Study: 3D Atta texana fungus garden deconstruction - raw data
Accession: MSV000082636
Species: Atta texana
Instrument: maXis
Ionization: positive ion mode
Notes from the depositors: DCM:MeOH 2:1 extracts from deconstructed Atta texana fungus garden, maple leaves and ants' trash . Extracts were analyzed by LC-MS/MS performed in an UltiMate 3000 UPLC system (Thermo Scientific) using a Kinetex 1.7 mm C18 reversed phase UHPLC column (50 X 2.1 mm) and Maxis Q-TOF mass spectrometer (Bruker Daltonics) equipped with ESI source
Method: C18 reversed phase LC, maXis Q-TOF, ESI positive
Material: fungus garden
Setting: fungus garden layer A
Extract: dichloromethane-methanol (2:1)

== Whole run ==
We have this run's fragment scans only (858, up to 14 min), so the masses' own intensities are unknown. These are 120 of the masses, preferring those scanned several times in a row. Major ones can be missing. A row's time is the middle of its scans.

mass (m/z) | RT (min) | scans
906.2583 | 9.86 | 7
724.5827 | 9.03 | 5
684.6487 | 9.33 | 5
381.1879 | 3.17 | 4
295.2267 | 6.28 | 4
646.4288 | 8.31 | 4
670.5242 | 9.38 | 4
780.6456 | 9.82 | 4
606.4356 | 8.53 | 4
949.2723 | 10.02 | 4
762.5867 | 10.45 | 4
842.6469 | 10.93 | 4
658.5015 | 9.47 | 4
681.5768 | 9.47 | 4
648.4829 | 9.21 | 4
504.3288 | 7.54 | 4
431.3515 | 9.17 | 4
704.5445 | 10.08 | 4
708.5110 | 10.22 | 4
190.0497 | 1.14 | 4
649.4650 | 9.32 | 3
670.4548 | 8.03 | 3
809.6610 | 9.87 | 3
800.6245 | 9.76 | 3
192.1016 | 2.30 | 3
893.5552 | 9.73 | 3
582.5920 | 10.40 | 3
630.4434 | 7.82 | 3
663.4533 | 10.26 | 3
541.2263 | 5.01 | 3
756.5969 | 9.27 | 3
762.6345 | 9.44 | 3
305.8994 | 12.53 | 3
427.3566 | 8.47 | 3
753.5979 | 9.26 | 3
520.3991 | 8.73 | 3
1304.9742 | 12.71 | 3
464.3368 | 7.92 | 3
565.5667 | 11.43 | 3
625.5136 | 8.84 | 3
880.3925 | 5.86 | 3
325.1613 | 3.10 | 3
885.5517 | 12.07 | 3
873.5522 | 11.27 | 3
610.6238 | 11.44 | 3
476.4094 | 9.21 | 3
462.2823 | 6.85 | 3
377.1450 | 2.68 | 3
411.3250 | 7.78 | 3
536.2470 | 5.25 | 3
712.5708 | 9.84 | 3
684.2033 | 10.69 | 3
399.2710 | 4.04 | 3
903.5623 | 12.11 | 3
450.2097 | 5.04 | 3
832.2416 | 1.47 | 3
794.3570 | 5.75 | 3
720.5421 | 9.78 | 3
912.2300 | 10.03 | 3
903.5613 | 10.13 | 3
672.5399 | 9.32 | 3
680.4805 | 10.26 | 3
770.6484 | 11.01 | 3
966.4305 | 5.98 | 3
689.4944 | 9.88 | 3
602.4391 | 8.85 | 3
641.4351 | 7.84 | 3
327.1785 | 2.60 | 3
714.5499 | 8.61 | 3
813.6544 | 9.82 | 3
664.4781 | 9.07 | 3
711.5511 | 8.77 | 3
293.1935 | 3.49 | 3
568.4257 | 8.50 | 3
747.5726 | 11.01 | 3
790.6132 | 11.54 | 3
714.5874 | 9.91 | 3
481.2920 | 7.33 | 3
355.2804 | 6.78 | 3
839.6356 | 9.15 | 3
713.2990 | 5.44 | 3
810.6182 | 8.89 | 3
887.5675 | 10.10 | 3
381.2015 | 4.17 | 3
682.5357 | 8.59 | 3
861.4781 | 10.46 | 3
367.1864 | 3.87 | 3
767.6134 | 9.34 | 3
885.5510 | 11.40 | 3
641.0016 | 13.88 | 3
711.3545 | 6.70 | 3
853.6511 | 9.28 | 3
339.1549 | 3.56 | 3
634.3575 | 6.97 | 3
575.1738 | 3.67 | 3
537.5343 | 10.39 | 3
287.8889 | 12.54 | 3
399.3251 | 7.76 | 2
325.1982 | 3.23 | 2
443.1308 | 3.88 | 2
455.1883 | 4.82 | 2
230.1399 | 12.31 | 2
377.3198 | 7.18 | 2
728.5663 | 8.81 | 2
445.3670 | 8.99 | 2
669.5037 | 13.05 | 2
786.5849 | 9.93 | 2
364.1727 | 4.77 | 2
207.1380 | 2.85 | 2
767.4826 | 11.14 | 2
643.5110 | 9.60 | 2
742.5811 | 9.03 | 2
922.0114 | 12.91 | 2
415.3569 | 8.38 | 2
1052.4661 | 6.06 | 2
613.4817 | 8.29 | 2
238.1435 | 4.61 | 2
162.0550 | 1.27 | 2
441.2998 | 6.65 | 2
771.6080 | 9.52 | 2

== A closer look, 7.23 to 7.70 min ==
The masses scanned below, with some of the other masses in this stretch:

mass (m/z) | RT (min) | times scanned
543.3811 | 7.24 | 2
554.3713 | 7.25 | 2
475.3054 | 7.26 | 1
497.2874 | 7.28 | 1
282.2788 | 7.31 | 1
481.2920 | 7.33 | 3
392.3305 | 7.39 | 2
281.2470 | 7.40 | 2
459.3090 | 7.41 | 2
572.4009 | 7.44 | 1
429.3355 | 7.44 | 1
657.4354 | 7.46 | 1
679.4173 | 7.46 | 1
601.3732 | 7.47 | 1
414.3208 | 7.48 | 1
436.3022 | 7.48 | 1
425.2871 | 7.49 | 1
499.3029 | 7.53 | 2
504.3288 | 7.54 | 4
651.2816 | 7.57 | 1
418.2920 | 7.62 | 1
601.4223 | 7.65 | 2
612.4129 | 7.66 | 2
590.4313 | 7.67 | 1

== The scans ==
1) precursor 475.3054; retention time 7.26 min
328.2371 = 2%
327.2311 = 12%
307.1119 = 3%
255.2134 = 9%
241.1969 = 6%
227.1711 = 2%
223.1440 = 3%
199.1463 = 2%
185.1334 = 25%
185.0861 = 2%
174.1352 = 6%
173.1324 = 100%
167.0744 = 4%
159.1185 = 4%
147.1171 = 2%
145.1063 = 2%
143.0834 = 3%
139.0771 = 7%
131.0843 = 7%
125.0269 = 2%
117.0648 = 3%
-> C28H43O6+; most likely C28H42O6 as [M+H]+. No structure assigned. This scan alone may not settle the call.
Candidates for C28H42O6 [M+H]+, with the chance of each:
Ambruticin, CCC1OC(C(C)=CC(C)C=CC2C(C)C2C=CC2OC(CC(=O)O)CC(O)C2O)CC=C1C (38%)
not listed (62%)
Peaks:
327.2311: C22H31O2+
173.1324: C13H17+

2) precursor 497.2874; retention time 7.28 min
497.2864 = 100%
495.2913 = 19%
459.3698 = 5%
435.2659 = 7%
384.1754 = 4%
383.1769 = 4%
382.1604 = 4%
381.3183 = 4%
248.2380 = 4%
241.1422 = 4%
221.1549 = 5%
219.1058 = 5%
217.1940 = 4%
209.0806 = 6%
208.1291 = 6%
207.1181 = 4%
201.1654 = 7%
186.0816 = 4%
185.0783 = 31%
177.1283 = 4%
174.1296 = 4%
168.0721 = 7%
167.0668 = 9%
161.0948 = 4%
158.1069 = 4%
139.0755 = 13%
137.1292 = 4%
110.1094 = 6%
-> Appears at about the same time as scan 1, and together they fit one molecule, C28H42O6, as [M+H]+ there and [M+Na]+ here. The ion is then C28H42NaO6+.

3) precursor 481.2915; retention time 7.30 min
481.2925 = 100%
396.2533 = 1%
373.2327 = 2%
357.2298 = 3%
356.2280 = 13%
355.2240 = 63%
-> C28H42NaO5+; most likely C28H42O5 as [M+Na]+. No structure assigned.
Peaks:
481.2925: C28H42NaO5+ (precursor)
355.2240: C21H32NaO3+

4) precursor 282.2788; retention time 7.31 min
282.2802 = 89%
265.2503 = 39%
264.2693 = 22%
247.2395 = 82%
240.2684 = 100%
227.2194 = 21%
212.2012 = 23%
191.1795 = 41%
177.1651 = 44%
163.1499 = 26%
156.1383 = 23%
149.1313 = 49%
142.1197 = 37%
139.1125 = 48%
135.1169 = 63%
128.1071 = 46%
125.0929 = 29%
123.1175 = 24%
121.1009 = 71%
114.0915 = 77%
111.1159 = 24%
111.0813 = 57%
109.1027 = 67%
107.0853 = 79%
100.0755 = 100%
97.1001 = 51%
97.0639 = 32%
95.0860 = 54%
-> C18H36NO+; most likely C18H35NO as [M+H]+. No structure assigned.
Peaks:
282.2802: C18H36NO+ (precursor)
264.2693: C18H34N+ (H2O lost)
240.2684: C16H34N+ (C2H2O lost)
212.2012: C13H26NO+ (C5H10 lost)
156.1383: C9H18NO+
139.1125: C9H15O+
135.1169: C10H15+
128.1071: C7H14NO+
123.1175: C9H15+
121.1009: C9H13+
114.0915: C6H12NO+
111.1159: C8H15+
111.0813: C7H11O+
107.0853: C8H11+
100.0755: C5H10NO+
97.0639: C6H9O+
95.0860: C7H11+

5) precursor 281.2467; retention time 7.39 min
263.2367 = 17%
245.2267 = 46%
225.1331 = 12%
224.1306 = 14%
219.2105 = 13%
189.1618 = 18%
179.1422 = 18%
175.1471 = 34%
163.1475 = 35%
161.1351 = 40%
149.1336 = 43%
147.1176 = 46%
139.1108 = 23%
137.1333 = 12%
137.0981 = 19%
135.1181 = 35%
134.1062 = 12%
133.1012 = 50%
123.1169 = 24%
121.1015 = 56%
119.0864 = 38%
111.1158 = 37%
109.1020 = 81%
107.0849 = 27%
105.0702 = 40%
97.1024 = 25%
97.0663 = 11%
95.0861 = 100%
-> Tentatively the lipid FA 18:2 (C18H32O2, [M+H]+). This scan alone may not settle the call.
Peaks:
263.2367: C18H31O+ (H2O lost)
245.2267: C18H29+ (2 H2O lost)
219.2105: C16H27+ (C2H6O2 lost)
179.1422: C12H19O+
163.1475: C12H19+
147.1176: C11H15+
139.1108: C9H15O+
137.1333: C10H17+
133.1012: C10H13+
123.1169: C9H15+
121.1015: C9H13+
119.0864: C9H11+
111.1158: C8H15+
109.1020: C8H13+
107.0849: C8H11+
105.0702: C8H9+
95.0861: C7H11+

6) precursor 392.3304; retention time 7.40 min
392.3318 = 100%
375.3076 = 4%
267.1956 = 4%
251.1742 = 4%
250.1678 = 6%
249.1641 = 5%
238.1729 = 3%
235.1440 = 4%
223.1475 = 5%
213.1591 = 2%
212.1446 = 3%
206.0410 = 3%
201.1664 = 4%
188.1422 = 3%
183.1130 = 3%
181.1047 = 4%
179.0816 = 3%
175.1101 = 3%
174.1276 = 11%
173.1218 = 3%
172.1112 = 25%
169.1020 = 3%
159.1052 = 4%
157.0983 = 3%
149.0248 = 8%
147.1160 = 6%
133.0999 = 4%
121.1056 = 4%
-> Best ion formula, uncertain: C28H42N+.

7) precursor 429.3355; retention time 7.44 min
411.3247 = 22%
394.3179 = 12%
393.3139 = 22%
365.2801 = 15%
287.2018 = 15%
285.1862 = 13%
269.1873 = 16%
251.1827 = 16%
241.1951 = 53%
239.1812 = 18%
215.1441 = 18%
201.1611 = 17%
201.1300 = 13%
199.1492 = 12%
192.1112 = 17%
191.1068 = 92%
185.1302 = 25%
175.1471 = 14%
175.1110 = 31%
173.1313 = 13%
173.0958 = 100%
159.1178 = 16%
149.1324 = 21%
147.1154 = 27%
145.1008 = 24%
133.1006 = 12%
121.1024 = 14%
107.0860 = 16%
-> C28H45O3+; most likely C28H44O3 as [M+H]+. No structure assigned.
Candidates for C28H44O3 [M+H]+, with the chance of each:
Ergosterol peroxide, CC(C)C(C)C=CC(C)C1CCC2C1(C)CCC1C23C=CC2(CC(O)CCC12C)OO3 (24%)
3beta,5alpha-dihydroxyergosta-7,22-dien-6-one, CC(C)C(C)C=CC(C)C1CCC2C3=CC(=O)C4(O)CC(O)CCC4(C)C3CCC21C (22%)
Ananstrep C, CC(C)C(C)C=CC(C)C1CCC2C3=C(CCC21C)C1(C)CCC(O)CC12OC2C3O (7%)
not listed (47%)
Peaks:
411.3247: C28H43O2+ (H2O lost)
393.3139: C28H41O+ (2 H2O lost)
287.2018: C19H27O2+
241.1951: C18H25+
191.1068: C12H15O2+
175.1471: C13H19+
175.1110: C12H15O+
173.0958: C12H13O+
149.1324: C11H17+
145.1008: C11H13+
133.1006: C10H13+
107.0860: C8H11+

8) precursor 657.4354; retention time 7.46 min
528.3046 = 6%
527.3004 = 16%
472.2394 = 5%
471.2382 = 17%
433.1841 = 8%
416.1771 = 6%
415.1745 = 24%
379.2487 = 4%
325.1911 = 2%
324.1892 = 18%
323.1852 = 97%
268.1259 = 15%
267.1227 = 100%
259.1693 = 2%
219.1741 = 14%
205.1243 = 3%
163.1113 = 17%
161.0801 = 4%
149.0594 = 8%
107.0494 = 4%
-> Tentatively CC(C)(C)c1cc(CCC(=O)OCC(CO)(CO)COC(=O)CCc2cc(C(C)(C)C)c(O)c(C(C)(C)C)c2)cc(C(C)(C)C)c1O (C39H60O8, [M+H]+).
Candidates for C39H60O8 [M+H]+, with the chance of each:
CC(C)(C)c1cc(CCC(=O)OCC(CO)(CO)COC(=O)CCc2cc(C(C)(C)C)c(O)c(C(C)(C)C)c2)cc(C(C)(C)C)c1O (65%)
CC(C)(C)c1cc(CCC(=O)OCC(C)(COC(=O)CCc2cc(C(C)(C)C)c(O)c(C(C)(C)C)c2)C(O)O)cc(C(C)(C)C)c1O (7%)
not listed (28%)
Peaks:
527.3004: C31H43O7+
471.2382: C27H35O7+
433.1841: C23H29O8+
415.1745: C23H27O7+
323.1852: C18H27O5+
267.1227: C14H19O5+
219.1741: C15H23O+
163.1113: C11H15O+
149.0594: C9H9O2+

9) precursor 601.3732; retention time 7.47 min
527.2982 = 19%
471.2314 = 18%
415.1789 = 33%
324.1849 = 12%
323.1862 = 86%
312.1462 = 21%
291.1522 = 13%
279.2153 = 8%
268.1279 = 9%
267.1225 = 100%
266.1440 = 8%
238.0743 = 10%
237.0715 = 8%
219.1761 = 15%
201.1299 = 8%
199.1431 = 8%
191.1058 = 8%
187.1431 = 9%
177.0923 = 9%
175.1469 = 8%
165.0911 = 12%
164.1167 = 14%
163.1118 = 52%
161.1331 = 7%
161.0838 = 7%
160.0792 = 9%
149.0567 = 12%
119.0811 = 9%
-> Small ions: 163.1118 C11H15O+, 161.1331 C12H17+, 119.0811 C4H11N2O2+.

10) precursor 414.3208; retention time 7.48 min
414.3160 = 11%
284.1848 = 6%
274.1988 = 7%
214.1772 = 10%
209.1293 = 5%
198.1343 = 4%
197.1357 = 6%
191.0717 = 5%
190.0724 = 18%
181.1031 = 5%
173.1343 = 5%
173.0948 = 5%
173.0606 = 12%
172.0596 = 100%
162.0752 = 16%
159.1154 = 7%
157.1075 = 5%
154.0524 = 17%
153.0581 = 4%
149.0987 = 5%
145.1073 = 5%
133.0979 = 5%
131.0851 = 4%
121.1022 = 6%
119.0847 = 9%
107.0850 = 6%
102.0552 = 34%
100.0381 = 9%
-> Best ion formula, uncertain: C23H44NO5+. This scan alone may not settle the call.
Peaks:
284.1848: C15H26NO4+
172.0596: C7H10NO4+
162.0752: C6H12NO4+
119.0847: C9H11+
107.0850: C8H11+
102.0552: C4H8NO2+

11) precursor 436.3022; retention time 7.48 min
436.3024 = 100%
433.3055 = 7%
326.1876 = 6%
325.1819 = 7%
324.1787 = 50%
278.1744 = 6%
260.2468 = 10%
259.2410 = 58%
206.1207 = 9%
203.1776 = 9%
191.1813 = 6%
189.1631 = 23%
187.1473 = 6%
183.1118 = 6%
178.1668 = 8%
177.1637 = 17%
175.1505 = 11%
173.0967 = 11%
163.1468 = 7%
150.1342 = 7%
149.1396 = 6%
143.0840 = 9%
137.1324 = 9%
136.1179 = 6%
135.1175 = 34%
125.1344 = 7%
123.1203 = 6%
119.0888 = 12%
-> Best ion formula, uncertain: C23H43NNaO5+. This ion alone may not settle the call.
Peaks:
436.3024: C23H43NNaO5+ (precursor)
324.1787: C15H27NNaO5+
259.2410: C19H31+
189.1631: C14H21+
187.1473: C14H19+
177.1637: C13H21+
173.0967: C12H13O+
137.1324: C10H17+
135.1175: C10H15+

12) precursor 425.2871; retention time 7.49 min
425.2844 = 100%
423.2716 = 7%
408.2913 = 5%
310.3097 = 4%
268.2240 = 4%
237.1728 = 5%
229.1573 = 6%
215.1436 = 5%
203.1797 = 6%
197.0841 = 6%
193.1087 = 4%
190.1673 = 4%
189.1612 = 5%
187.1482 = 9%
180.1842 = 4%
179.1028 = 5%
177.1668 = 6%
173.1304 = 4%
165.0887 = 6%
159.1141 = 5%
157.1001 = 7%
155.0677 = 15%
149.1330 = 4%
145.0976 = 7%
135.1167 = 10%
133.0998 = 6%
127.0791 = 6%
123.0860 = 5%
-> Small ions: 149.1330 C11H17+, 135.1167 C10H15+.

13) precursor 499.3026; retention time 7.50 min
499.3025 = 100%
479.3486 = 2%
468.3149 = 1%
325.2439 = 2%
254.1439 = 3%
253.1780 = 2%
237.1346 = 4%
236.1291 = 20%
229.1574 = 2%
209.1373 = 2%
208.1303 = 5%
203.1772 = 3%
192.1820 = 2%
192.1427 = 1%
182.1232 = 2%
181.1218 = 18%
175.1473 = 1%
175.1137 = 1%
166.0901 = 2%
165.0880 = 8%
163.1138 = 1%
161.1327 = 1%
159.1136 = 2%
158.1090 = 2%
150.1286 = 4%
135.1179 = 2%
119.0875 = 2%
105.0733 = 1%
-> Best ion formula, uncertain: C28H44NaO6+. This scan alone may not settle the call.

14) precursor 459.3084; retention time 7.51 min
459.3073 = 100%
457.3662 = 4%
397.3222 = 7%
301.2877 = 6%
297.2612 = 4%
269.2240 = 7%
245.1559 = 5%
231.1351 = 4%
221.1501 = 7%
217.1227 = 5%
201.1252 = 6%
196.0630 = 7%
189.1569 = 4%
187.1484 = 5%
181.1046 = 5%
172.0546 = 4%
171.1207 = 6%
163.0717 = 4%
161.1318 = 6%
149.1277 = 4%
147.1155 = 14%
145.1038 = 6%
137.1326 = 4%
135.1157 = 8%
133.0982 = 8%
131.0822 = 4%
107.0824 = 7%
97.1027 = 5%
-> This mass peaks at the same time as that of scan 3, and the two masses fit one molecule, C28H42O5, as [M+Na]+ there and [M+H]+ here. That would make the ion C28H43O5+.

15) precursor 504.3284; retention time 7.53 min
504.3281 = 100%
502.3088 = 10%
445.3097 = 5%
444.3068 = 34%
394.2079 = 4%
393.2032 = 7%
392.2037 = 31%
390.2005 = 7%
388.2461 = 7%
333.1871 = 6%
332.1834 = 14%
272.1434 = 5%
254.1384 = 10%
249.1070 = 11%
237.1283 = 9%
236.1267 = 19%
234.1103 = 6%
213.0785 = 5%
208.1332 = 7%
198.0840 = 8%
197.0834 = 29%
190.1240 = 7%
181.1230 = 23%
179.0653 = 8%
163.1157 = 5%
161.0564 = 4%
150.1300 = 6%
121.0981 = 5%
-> Best ion formula, uncertain: C27H47NNaO6+. This scan alone may not settle the call.
Peaks:
504.3281: C27H47NNaO6+ (precursor)
444.3068: C25H43NNaO4+ (C2H4O2 lost)
392.2037: C19H31NNaO6+
390.2005: C20H31NaO6+•
388.2461: C21H35NNaO4+
332.1834: C17H27NNaO4+
254.1384: C13H20NO4+
234.1103: C11H17NNaO3+
213.0785: C13H11NO2+•
208.1332: C12H18NO2+
197.0834: C13H11NO+•
181.1230: C11H17O2+
161.0564: C8H10NaO2+

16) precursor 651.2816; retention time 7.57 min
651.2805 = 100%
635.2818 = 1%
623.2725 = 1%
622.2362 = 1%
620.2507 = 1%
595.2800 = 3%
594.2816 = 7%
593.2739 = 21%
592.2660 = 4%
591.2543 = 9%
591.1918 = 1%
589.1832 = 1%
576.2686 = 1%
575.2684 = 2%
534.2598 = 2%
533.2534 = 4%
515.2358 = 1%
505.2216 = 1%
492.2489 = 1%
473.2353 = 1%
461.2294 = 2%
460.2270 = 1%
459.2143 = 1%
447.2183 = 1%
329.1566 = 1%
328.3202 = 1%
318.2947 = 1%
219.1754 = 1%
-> Best ion formula, uncertain: C37H39N4O7+. This scan alone may not settle the call.
Peaks:
651.2805: C37H39N4O7+ (precursor)
594.2816: C35H38N4O5+•
593.2739: C35H37N4O5+ (C2H2O2 lost)
492.2489: C28H34N3O5+
460.2270: C32H30NO2+

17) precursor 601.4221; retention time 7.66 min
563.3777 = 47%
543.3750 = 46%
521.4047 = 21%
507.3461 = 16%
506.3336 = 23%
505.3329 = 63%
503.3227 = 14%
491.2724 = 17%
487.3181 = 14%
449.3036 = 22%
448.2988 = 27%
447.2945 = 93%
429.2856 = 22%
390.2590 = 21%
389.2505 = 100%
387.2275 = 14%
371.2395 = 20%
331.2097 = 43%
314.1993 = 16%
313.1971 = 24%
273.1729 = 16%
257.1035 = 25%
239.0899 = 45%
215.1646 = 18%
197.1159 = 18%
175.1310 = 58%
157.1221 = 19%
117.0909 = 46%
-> Best ion formula, uncertain: C40H57O4+. This scan alone may not settle the call. Some main peaks are unassigned, so the spectrum may be mixed.

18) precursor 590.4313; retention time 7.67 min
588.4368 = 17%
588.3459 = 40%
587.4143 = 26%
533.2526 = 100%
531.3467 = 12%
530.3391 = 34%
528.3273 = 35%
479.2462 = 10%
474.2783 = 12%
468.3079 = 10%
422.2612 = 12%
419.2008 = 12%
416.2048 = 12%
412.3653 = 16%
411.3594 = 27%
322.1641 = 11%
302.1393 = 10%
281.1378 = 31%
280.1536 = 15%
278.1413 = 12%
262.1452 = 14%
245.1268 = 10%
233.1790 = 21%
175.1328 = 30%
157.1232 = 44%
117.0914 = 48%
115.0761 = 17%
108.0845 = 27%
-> Small ions: 117.0914 C6H13O2+, 115.0761 C6H11O2+.

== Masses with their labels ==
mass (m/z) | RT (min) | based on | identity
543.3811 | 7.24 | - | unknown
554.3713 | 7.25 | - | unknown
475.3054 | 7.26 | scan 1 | probably C28H42O6 [M+H]+
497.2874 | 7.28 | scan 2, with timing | probably [M+Na]+ of the molecule that gives 475.3054 (C28H42O6)
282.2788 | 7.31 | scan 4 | probably C18H35NO [M+H]+
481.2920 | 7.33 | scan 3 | probably C28H42O5 [M+Na]+
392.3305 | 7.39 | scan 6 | tentatively C28H42N+
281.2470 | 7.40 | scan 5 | tentatively FA 18:2, C18H32O2 [M+H]+
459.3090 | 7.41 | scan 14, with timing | probably [M+H]+ of the molecule that gives 481.2920 (C28H42O5)
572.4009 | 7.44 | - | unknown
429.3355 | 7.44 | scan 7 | probably C28H44O3 [M+H]+
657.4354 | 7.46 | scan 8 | tentatively CC(C)(C)c1cc(CCC(=O)OCC(CO)(CO)COC(=O)CCc2cc(C(C)(C)C)c(O)c(C(C)(C)C)c2)cc(C(C)(C)C)c1O, C39H60O8 [M+H]+, usually a lab contaminant
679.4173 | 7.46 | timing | probably [M+Na]+ of the molecule that gives 657.4354 (C39H60O8), usually a lab contaminant
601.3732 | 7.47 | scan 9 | unknown
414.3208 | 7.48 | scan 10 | tentatively C23H44NO5+
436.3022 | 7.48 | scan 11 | tentatively C23H43NNaO5+
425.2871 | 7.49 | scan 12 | unknown
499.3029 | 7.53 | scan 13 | tentatively C28H44NaO6+
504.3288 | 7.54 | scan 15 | tentatively C27H47NNaO6+
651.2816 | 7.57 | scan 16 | tentatively C37H39N4O7+
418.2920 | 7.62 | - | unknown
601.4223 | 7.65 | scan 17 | tentatively C40H57O4+ (the spectrum may be mixed)
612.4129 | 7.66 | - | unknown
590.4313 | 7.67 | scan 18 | unknown

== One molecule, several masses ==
- At 7.26 min, 2 masses probably come from one molecule, C28H42O6: 475.3054 [M+H]+ and 497.2874 [M+Na]+.
- At 7.33 min, 2 masses probably come from one molecule, C28H42O5: 481.2920 [M+Na]+ and 459.3090 [M+H]+.
- At 7.46 min, 2 masses probably come from one molecule, tentatively CC(C)(C)c1cc(CCC(=O)OCC(CO)(CO)COC(=O)CCc2cc(C(C)(C)C)c(O)c(C(C)(C)C)c2)cc(C(C)(C)C)c1O (C39H60O8), usually a lab contaminant: 657.4354 [M+H]+ and 679.4173 [M+Na]+.